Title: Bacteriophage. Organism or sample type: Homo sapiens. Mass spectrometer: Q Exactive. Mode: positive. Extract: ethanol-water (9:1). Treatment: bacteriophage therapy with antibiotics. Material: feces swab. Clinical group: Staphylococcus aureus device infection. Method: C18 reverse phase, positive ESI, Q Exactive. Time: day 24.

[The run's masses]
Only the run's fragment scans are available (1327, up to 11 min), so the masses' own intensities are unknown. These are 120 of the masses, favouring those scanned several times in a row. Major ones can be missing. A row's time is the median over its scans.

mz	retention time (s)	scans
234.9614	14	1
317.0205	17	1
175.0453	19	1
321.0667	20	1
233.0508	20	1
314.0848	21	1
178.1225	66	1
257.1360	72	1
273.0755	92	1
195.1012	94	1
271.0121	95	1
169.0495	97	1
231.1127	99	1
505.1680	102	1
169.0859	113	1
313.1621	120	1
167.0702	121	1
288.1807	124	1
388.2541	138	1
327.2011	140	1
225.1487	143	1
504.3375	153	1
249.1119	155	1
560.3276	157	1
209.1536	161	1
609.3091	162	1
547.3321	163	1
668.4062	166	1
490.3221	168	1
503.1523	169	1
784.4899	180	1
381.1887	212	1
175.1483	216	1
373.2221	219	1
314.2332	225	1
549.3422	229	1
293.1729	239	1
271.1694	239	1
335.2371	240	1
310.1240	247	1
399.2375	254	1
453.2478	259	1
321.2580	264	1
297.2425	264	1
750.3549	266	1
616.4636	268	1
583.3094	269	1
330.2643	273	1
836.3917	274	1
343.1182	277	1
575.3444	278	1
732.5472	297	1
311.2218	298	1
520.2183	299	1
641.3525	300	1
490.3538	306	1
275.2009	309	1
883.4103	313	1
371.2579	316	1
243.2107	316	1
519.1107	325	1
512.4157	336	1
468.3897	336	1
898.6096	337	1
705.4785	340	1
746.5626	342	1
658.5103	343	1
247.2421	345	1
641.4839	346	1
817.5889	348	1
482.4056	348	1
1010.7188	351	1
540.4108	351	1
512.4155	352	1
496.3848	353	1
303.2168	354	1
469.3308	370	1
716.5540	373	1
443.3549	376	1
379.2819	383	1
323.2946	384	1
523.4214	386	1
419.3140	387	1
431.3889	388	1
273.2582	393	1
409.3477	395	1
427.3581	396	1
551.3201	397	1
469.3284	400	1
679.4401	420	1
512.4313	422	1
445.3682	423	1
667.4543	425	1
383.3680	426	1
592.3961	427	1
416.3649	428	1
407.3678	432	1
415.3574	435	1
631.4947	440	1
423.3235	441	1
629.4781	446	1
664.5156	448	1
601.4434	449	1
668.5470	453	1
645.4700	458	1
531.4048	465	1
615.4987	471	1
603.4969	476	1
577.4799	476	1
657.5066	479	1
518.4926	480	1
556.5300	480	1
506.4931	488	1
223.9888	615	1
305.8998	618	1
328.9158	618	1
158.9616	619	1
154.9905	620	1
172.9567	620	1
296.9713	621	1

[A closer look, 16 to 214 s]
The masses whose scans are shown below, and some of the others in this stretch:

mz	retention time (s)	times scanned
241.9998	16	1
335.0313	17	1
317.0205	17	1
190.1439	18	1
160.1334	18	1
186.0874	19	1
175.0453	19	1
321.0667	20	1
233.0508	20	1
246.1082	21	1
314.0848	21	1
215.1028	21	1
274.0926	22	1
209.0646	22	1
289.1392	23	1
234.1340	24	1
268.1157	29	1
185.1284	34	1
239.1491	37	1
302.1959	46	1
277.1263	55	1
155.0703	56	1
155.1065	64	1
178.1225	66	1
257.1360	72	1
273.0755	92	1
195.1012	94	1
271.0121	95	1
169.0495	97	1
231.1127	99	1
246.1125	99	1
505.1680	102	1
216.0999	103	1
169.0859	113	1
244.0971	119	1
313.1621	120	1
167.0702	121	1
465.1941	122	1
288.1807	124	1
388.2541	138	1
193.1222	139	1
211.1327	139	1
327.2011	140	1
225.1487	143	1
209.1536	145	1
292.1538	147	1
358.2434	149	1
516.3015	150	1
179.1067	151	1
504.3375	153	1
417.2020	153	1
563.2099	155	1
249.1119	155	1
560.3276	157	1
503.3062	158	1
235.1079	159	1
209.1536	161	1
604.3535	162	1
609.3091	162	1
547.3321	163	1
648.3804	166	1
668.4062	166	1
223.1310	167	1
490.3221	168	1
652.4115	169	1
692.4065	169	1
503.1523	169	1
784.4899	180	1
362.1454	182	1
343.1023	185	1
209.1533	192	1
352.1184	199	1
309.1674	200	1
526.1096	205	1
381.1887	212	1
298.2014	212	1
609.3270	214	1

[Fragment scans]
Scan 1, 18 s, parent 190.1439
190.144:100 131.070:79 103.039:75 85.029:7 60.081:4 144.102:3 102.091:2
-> The ion is C9H20NO3+. (p = 1.00).
Peak assignments: 190.144 C9H20NO3+ precursor; 131.070 C6H11O3+ (C3H9N lost); 103.039 C4H7O3+ (C5H13N lost); 85.029 C4H5O2+; 60.081 C3H10N+

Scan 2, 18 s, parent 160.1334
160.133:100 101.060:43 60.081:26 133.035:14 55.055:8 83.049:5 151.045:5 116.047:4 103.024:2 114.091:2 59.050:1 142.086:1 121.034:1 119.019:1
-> The ion is C8H18NO2+. (p = 1.00).
Peak assignments: 160.133 C8H18NO2+ precursor; 101.060 C5H9O2+ (C3H9N lost); 83.049 C5H7O+; 60.081 C3H10N+; 55.055 C4H7+

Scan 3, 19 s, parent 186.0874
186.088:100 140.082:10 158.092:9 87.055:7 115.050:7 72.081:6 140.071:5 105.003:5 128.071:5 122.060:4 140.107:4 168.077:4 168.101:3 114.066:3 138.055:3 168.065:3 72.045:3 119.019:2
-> Best ion formula, uncertain: C7H12N3O3+. (p = 0.68).
Peak assignments: 186.088 C7H12N3O3+ precursor; 168.077 C7H10N3O2+ (H2O lost); 158.092 C6H12N3O2+ (CO lost); 140.082 C6H10N3O+ (CH2O2 lost); 128.071 C6H10NO2+ (CH2N2O lost); 115.050 C4H7N2O2+ (C3H5NO lost); 114.066 C4H8N3O+ (C3H4O2 lost); 87.055 C3H7N2O+ (C4H5NO2 lost); 72.081 C4H10N+; 72.045 C3H6NO+

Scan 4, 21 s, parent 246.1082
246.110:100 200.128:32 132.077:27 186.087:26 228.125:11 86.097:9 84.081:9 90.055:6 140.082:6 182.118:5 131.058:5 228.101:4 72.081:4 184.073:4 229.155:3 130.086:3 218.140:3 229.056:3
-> Best ion formula, uncertain: C9H16N3O5+. A better scan would help confirm this. (p = 0.81).
Peak assignments: 246.110 C9H16N3O5+ precursor; 186.087 C7H12N3O3+ (C2H4O2 lost); 140.082 C6H10N3O+; 132.077 C4H10N3O2+; 130.086 C6H12NO2+; 90.055 C3H8NO2+; 86.097 C5H12N+; 84.081 C5H10N+; 72.081 C4H10N+

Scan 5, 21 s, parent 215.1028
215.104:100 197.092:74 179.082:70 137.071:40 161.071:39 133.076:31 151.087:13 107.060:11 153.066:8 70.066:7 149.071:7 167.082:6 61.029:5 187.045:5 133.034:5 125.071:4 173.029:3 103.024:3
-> Likely formula C9H14N2O4 ([M+H]+, ion C9H15N2O4+). (p = 0.97).
Peak assignments: 215.104 C9H15N2O4+ precursor; 197.092 C9H13N2O3+ (H2O lost); 179.082 C9H11N2O2+ (2 H2O lost); 167.082 C8H11N2O2+ (CH4O2 lost); 161.071 C9H9N2O+ (3 H2O lost); 153.066 C7H9N2O2+ (C2H6O2 lost); 151.087 C8H11N2O+ (CH2O2 + H2O lost); 149.071 C8H9N2O+; 137.071 C7H9N2O+ (C2H6O3 lost); 133.076 C8H9N2+; 125.071 C6H9N2O+ (C3H6O3 lost); 107.060 C6H7N2+; 70.066 C4H8N+; 61.029 C2H5O2+

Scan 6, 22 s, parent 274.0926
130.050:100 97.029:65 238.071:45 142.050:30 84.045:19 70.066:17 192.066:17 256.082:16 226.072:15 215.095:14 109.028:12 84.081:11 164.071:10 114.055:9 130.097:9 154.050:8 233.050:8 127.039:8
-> The ion is C11H16NO7+. (p = 0.99). Class: Carboxylic acids and derivatives.
Peak assignments: 256.082 C11H14NO6+ (H2O lost); 238.071 C11H12NO5+ (2 H2O lost); 226.072 C10H12NO5+ (CH4O2 lost); 192.066 C10H10NO3+; 164.071 C9H10NO2+; 154.050 C7H8NO3+; 142.050 C6H8NO3+; 130.050 C5H8NO3+; 127.039 C6H7O3+; 114.055 C5H8NO2+; 109.028 C6H5O2+; 97.029 C5H5O2+; 84.081 C5H10N+; 84.045 C4H6NO+; 70.066 C4H8N+
Candidates for C11H17NO8 [M+H-H2O]+, with the chance of each: N-Fructosyl pyroglutamate, O=C(O)C1CCC(=O)N1CC1(O)OC(CO)C(O)C1O: 12%; O=C(O)C1CCC(=O)N1CC1(O)OCC(O)C(O)C1O: 7%; O=C(CN1C(=O)CCC1C(=O)O)C(O)C(O)C(O)CO: 4%; none of these: 77%

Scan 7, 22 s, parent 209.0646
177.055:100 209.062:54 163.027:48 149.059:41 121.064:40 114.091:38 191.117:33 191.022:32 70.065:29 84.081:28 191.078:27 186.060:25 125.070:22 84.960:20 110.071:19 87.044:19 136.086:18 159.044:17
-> Low-mass fragments fit 110.071 C5H8N3+, 87.044 C4H7O2+. No formula scored well. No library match.

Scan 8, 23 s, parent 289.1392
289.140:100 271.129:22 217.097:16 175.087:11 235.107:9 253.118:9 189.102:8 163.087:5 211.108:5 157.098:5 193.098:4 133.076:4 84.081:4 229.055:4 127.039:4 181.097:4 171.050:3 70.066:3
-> Likely formula C12H20N2O6 ([M+H]+, ion C12H21N2O6+). (p = 0.96). Class: Diazines.
Peak assignments: 289.140 C12H21N2O6+ precursor; 271.129 C12H19N2O5+ (H2O lost); 253.118 C12H17N2O4+ (2 H2O lost); 235.107 C12H15N2O3+ (3 H2O lost); 217.097 C12H13N2O2+; 211.108 C10H15N2O3+ (C2H6O3 lost); 193.098 C10H13N2O2+; 189.102 C11H13N2O+; 181.097 C9H13N2O2+; 175.087 C10H11N2O+; 163.087 C9H11N2O+; 157.098 C7H13N2O2+; 133.076 C8H9N2+; 127.039 C6H7O3+; 84.081 C5H10N+; 70.066 C4H8N+

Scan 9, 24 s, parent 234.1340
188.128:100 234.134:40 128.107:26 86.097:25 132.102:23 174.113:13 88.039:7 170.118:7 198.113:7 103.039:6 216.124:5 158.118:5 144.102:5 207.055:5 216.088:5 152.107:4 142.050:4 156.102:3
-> Likely formula C10H19NO5 ([M+H]+, ion C10H20NO5+). (p = 0.95). Class: Carboxylic acids and derivatives.
Peak assignments: 234.134 C10H20NO5+ precursor; 216.124 C10H18NO4+ (H2O lost); 198.113 C10H16NO3+ (2 H2O lost); 188.128 C9H18NO3+ (CH2O2 lost); 174.113 C8H16NO3+ (C2H4O2 lost); 170.118 C9H16NO2+ (CH2O2 + H2O lost); 158.118 C8H16NO2+ (C2H4O3 lost); 144.102 C7H14NO2+ (C3H6O3 lost); 132.102 C6H14NO2+; 128.107 C7H14NO+; 103.039 C4H7O3+; 88.039 C3H6NO2+; 86.097 C5H12N+
Candidates for C10H19NO5 [M+H]+, with the chance of each: CC(C)CC(NCC(O)CC(=O)O)C(=O)O (in silico): 16%; CC(C)CC(NCCC(O)C(=O)O)C(=O)O: 11%; none of these: 73%

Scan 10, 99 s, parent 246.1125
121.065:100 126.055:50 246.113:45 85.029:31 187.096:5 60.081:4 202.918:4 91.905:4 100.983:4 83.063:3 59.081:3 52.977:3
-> The ion is C14H16NO3+. (p = 0.99).
Peak assignments: 246.113 C14H16NO3+ precursor; 126.055 C6H8NO2+; 121.065 C8H9O+; 85.029 C4H5O2+; 60.081 C3H10N+

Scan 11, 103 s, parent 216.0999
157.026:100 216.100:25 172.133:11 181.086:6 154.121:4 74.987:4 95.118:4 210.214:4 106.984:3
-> Likely formula C11H15NO2 ([M+Na]+, ion C11H15NNaO2+). This ion alone may not settle the call. (p = 0.86).
Peak assignments: 216.100 C11H15NNaO2+ precursor; 157.026 C8H6NaO2+ (C3H9N lost)

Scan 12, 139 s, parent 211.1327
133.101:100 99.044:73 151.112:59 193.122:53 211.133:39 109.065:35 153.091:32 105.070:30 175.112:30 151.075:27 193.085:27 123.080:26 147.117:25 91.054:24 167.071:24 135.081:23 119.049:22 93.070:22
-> [M+H]+ of C12H18O3. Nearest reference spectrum Jasmonic acid, CCC=CCC1C(=O)CCC1CC(=O)O; the fit is partial, so an isomer is as likely. (Lipids and lipid-like molecules / Fatty Acyls).
Peak assignments: 211.133 C12H19O3+ precursor; 175.112 C12H15O+ (2 H2O lost); 151.112 C10H15O+ (C2H4O2 lost); 151.075 C9H11O2+ (C3H8O lost); 147.117 C11H15+ (CH2O2 + H2O lost); 133.101 C10H13+ (C2H6O3 lost); 123.080 C8H11O+ (C4H8O2 lost); 109.065 C7H9O+; 105.070 C8H9+; 93.070 C7H9+; 91.054 C7H7+

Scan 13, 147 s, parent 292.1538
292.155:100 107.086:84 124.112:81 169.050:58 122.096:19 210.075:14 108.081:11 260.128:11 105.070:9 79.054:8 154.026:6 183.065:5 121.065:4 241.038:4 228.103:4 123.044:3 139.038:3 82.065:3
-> Likely formula C16H21NO4 ([M+H]+, ion C16H22NO4+). (p = 0.72).
Peak assignments: 292.155 C16H22NO4+ precursor; 260.128 C15H18NO3+ (CH4O lost); 228.103 C14H14NO2+; 210.075 C10H12NO4+ (C6H10 lost); 183.065 C9H11O4+; 169.050 C8H9O4+; 124.112 C8H14N+; 122.096 C8H12N+; 121.065 C8H9O+; 108.081 C7H10N+; 107.086 C8H11+; 105.070 C8H9+; 79.054 C6H7+

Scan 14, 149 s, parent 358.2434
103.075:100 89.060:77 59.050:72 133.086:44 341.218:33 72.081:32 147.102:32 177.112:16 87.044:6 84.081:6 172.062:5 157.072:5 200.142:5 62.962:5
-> The ion is C15H36NO8+. (p = 1.00).
Peak assignments: 341.218 C15H33O8+ (NH3 lost); 177.112 C8H17O4+; 147.102 C7H15O3+; 133.086 C6H13O3+; 103.075 C5H11O2+; 89.060 C4H9O2+; 87.044 C4H7O2+; 59.050 C3H7O+

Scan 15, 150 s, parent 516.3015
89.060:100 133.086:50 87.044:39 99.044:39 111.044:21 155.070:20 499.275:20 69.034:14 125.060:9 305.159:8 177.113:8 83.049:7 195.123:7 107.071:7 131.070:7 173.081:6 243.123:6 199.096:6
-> Best ion formula, uncertain: C22H46NO12+. (p = 0.69).
Peak assignments: 499.275 C22H43O12+ (NH3 lost); 243.123 C12H19O5+; 199.096 C10H15O4+; 195.123 C8H19O5+; 177.113 C8H17O4+; 173.081 C8H13O4+; 155.070 C8H11O3+; 133.086 C6H13O3+; 131.070 C6H11O3+; 125.060 C7H9O2+; 111.044 C6H7O2+; 107.071 C4H11O3+; 99.044 C5H7O2+; 89.060 C4H9O2+; 87.044 C4H7O2+; 83.049 C5H7O+; 69.034 C4H5O+
Candidates for C22H42O12 [M+NH4]+, with the chance of each: OCCOCCOCCOCCOC1COC2C(OCCOCCOCCOCCO)COC12: 28%; O=C(CCCCC(=O)OCCOCCOCCOCCO)OCCOCCOCCOCCO: 6%; OCCOCCOCCOCCOCCOC1COC2C(OCCOCCOCCO)COC12 (in silico): 3%; none of these: 63%

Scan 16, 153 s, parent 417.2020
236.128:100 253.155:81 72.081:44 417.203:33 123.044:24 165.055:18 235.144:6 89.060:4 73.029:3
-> Likely formula C22H28N2O6 ([M+H]+, ion C22H29N2O6+). (p = 0.99). Class: Phenols.
Peak assignments: 417.203 C22H29N2O6+ precursor; 253.155 C13H21N2O3+; 236.128 C13H18NO3+; 235.144 C13H19N2O2+; 165.055 C9H9O3+; 123.044 C7H7O2+; 72.081 C4H10N+
Candidates for C22H28N2O6 [M+H]+, with the chance of each: O=C(CCc1ccc(O)c(O)c1)NCCCCNC(=O)CCc1ccc(O)c(O)c1 (in silico): 20%; O=C(CCc1ccc(O)cc1O)NCCCCNC(=O)CCc1ccc(O)cc1O: 4%; none of these: 76%

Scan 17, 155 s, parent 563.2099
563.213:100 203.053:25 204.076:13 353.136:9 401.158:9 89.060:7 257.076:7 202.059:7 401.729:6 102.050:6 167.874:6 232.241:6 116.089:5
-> The ion is C26H36NaO12+. (p = 0.92).
Peak assignments: 563.213 C26H36NaO12+ precursor; 401.158 C20H26NaO7+; 353.136 C19H22NaO5+; 204.076 C10H13NaO3+•; 203.053 C6H12NaO6+; 89.060 C4H9O2+

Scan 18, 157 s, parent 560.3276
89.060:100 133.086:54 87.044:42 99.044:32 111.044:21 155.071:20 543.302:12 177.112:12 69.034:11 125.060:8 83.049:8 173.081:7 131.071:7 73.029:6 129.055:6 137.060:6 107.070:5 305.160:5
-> Likely formula C24H46O13 ([M+NH4]+, ion C24H50NO13+). (p = 0.98).
Peak assignments: 543.302 C24H47O13+ (NH3 lost); 305.160 C14H25O7+; 177.112 C8H17O4+; 173.081 C8H13O4+; 155.071 C8H11O3+; 137.060 C8H9O2+; 133.086 C6H13O3+; 131.071 C6H11O3+; 129.055 C6H9O3+; 125.060 C7H9O2+; 111.044 C6H7O2+; 107.070 C4H11O3+; 99.044 C5H7O2+; 89.060 C4H9O2+; 87.044 C4H7O2+; 83.049 C5H7O+; 73.029 C3H5O2+; 69.034 C4H5O+

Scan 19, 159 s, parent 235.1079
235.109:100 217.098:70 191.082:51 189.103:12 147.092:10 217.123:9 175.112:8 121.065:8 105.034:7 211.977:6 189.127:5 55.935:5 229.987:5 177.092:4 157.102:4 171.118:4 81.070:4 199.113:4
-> Likely formula C12H14N2O3 ([M+H]+, ion C12H15N2O3+). (p = 0.93).
Peak assignments: 235.109 C12H15N2O3+ precursor; 217.098 C12H13N2O2+ (H2O lost); 191.082 C10H11N2O2+ (C2H4O lost); 189.103 C11H13N2O+ (CH2O2 lost); 177.092 C11H13O2+ (CH2N2O lost); 147.092 C9H11N2+ (C3H4O3 lost); 121.065 C8H9O+; 105.034 C7H5O+; 81.070 C6H9+
Candidates for C12H14N2O3 [M+H]+, with the chance of each: 4-(2-hydroxyethyl)-6,7-dimethyl-1H-quinoxaline-2,3-dione, Cc1cc2[nH]c(=O)c(=O)n(CCO)c2cc1C: 29%; none of these: 71%

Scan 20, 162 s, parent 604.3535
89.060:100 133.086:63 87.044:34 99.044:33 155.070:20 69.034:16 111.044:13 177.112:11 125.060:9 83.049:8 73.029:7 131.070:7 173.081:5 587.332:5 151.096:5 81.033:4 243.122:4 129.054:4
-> Likely formula C26H50O14 ([M+NH4]+, ion C26H54NO14+). (p = 0.96).
Peak assignments: 177.112 C8H17O4+; 173.081 C8H13O4+; 155.070 C8H11O3+; 151.096 C6H15O4+; 133.086 C6H13O3+; 131.070 C6H11O3+; 125.060 C7H9O2+; 111.044 C6H7O2+; 99.044 C5H7O2+; 89.060 C4H9O2+; 87.044 C4H7O2+; 83.049 C5H7O+; 73.029 C3H5O2+; 69.034 C4H5O+

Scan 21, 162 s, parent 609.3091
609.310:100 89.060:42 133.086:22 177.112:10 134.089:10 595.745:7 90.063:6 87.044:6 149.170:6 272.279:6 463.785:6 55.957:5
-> Appears at about the same time as scan 20, and the two masses fit one molecule, C26H50O14, as [M+NH4]+ there and [M+Na]+ here. The ion is then C26H50NaO14+.
Peak assignments: 609.310 C26H50NaO14+ precursor; 177.112 C8H17O4+; 133.086 C6H13O3+; 89.060 C4H9O2+; 87.044 C4H7O2+

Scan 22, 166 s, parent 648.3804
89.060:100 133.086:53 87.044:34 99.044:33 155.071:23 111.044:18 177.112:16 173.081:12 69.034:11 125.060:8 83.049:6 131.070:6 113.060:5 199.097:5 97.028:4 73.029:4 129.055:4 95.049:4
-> Likely formula C28H54O15 ([M+NH4]+, ion C28H58NO15+). (p = 0.96).
Peak assignments: 199.097 C10H15O4+; 177.112 C8H17O4+; 173.081 C8H13O4+; 155.071 C8H11O3+; 133.086 C6H13O3+; 131.070 C6H11O3+; 125.060 C7H9O2+; 113.060 C6H9O2+; 111.044 C6H7O2+; 99.044 C5H7O2+; 97.028 C5H5O2+; 89.060 C4H9O2+; 87.044 C4H7O2+; 83.049 C5H7O+; 73.029 C3H5O2+; 69.034 C4H5O+
Candidates for C28H54O15 [M+NH4]+, with the chance of each: OCCOCCOCCOCCOCCOCCOC1COC2C(OCCOCCOCCOCCOCCO)COC12 (in silico): 14%; none of these: 86%

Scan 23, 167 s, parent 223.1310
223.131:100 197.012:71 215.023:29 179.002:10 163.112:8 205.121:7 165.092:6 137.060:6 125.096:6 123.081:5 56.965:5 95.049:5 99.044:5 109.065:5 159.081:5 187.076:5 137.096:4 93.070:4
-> Mass differences fit H2O to 205.121. Low-mass fragments fit 165.092 C10H13O2+, 163.112 C11H15O+, 137.096 C9H13O+, 125.096 C8H13O+, 123.081 C8H11O+, 99.044 C5H7O2+, 95.049 C6H7O+, 93.070 C7H9+. No formula scored well. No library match.

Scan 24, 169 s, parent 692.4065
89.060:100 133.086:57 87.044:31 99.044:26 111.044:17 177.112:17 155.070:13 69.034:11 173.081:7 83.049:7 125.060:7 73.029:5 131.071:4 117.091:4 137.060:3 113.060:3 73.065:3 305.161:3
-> Likely formula C30H58O16 ([M+NH4]+, ion C30H62NO16+). (p = 0.97).
Peak assignments: 177.112 C8H17O4+; 173.081 C8H13O4+; 155.070 C8H11O3+; 133.086 C6H13O3+; 131.071 C6H11O3+; 125.060 C7H9O2+; 111.044 C6H7O2+; 99.044 C5H7O2+; 89.060 C4H9O2+; 87.044 C4H7O2+; 83.049 C5H7O+; 73.029 C3H5O2+; 69.034 C4H5O+

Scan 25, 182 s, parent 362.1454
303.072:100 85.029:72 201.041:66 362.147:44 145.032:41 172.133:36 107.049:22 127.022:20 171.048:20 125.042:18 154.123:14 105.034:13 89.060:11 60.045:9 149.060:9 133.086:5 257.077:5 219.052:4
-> Mass differences fit C3H9N to 303.072. Candidate ion formulas, none certain: C16H28NO4S2+ 0.81. If right, neutral C16H27NO4S2, [M+H]+. If C16H28NO4S2+: fragments: 303.072 C13H19O4S2+, 201.041 C9H13OS2+, 172.133 C9H18NO2+, 171.048 C8H11O2S+, 154.123 C9H16NO+, 149.060 C9H9O2+, 145.032 C6H9O2S+, 127.022 C6H7OS+, 125.042 C7H9S+, 107.049 C7H7O+, 105.034 C7H5O+, 85.029 C4H5O2+, 60.045 C2H6NO+. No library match.

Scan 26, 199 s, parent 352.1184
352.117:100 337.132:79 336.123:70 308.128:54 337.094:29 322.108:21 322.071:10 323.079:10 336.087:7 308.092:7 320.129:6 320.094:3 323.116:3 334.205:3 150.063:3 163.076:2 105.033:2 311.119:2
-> Likely formula C20H17NO5 ([M+H]+, ion C20H18NO5+).

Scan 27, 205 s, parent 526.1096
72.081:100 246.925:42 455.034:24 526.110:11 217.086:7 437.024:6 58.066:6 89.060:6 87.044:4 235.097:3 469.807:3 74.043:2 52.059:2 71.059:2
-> Low-mass fragments fit 89.060 C4H9O2+, 72.081 C4H10N+, 58.066 C3H8N+. Candidate ion formulas, none certain: C20H26NNaO12P+ 0.17. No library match.

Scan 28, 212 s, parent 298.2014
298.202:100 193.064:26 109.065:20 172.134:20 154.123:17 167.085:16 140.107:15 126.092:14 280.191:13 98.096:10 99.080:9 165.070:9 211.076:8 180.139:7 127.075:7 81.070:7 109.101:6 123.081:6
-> The ion is C16H28NO4+. (p = 1.00).
Peak assignments: 298.202 C16H28NO4+ precursor; 280.191 C16H26NO3+ (H2O lost); 180.139 C11H18NO+; 172.134 C9H18NO2+; 167.085 C13H11+; 154.123 C9H16NO+; 140.107 C8H14NO+; 127.075 C7H11O2+; 126.092 C7H12NO+; 123.081 C8H11O+; 109.101 C8H13+; 109.065 C7H9O+; 99.080 C6H11O+; 98.096 C6H12N+; 81.070 C6H9+

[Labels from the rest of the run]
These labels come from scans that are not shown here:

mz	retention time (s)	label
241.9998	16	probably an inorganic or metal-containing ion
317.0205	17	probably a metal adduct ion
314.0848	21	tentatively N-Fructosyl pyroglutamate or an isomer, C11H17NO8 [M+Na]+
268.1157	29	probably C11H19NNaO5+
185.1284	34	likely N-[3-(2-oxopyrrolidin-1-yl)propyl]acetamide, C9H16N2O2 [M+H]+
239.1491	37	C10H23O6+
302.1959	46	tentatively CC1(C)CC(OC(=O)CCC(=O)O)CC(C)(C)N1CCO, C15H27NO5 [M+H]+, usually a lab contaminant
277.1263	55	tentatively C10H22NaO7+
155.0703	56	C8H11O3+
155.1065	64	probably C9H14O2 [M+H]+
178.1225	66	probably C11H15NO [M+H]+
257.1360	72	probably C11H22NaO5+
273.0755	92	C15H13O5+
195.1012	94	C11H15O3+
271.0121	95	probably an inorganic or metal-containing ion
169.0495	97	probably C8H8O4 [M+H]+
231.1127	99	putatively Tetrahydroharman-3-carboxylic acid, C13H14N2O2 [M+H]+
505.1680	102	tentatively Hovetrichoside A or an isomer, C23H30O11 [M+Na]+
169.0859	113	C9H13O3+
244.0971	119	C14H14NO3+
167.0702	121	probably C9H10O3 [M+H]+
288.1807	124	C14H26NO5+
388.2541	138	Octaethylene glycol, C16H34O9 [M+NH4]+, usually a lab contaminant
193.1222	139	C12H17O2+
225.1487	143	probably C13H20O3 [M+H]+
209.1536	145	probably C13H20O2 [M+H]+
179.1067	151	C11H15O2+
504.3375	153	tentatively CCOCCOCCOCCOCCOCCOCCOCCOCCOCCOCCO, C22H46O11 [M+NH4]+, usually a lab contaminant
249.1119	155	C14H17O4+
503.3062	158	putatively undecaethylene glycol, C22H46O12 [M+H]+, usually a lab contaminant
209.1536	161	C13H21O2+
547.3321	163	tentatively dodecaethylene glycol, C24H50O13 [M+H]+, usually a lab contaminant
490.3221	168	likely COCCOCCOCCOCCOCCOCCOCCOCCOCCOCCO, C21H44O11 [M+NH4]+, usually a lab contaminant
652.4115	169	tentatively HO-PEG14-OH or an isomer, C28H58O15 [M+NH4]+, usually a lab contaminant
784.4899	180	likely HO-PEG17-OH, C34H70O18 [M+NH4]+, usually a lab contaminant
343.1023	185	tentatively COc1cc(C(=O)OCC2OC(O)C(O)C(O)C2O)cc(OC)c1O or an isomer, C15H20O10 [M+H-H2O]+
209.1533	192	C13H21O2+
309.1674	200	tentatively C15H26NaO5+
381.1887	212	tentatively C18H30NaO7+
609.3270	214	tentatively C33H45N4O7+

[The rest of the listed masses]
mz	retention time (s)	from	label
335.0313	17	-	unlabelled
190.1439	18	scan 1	C9H20NO3+
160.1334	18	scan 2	C8H18NO2+
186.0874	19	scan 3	tentatively C7H12N3O3+
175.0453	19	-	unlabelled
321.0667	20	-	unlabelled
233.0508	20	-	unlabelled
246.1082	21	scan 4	tentatively C9H16N3O5+
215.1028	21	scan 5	probably C9H14N2O4 [M+H]+
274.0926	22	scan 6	C11H16NO7+
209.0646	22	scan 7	unlabelled
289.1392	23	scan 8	probably C12H20N2O6 [M+H]+
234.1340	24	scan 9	probably C10H19NO5 [M+H]+
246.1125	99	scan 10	C14H16NO3+
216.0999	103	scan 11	probably C11H15NO2 [M+Na]+
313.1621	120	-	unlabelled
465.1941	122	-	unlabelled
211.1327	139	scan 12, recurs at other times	tentatively Jasmonic acid or an isomer, C12H18O3 [M+H]+ (perhaps background, or a peak's tail)
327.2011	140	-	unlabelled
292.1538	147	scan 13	probably C16H21NO4 [M+H]+
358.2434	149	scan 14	C15H36NO8+
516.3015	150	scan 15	tentatively C22H46NO12+, in a PEG-type series, so probably a contaminant
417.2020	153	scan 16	probably C22H28N2O6 [M+H]+
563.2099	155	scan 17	C26H36NaO12+
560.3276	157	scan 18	probably C24H46O13 [M+NH4]+, in a PEG-type series, so probably a contaminant
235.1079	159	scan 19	probably C12H14N2O3 [M+H]+
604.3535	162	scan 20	probably C26H50O14 [M+NH4]+, in a PEG-type series, so probably a contaminant
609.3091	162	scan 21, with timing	probably [M+Na]+ of the molecule that gives 604.3535 (C26H50O14), in a PEG-type series, so probably a contaminant
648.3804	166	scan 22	probably C28H54O15 [M+NH4]+, in a PEG-type series, so probably a contaminant
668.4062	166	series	likely a PEG-type polymer or detergent, one of a series with steps of C2H4O
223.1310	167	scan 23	unlabelled
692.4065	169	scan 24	probably C30H58O16 [M+NH4]+, in a PEG-type series, so probably a contaminant
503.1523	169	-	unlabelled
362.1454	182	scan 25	unlabelled
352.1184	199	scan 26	probably C20H17NO5 [M+H]+
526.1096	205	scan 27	unlabelled
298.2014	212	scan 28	C16H28NO4+

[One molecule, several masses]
- At 162 s, 2 masses probably come from one molecule, C26H50O14, in a PEG-type series, so probably a contaminant: 604.3535 [M+NH4]+ and 609.3091 [M+Na]+.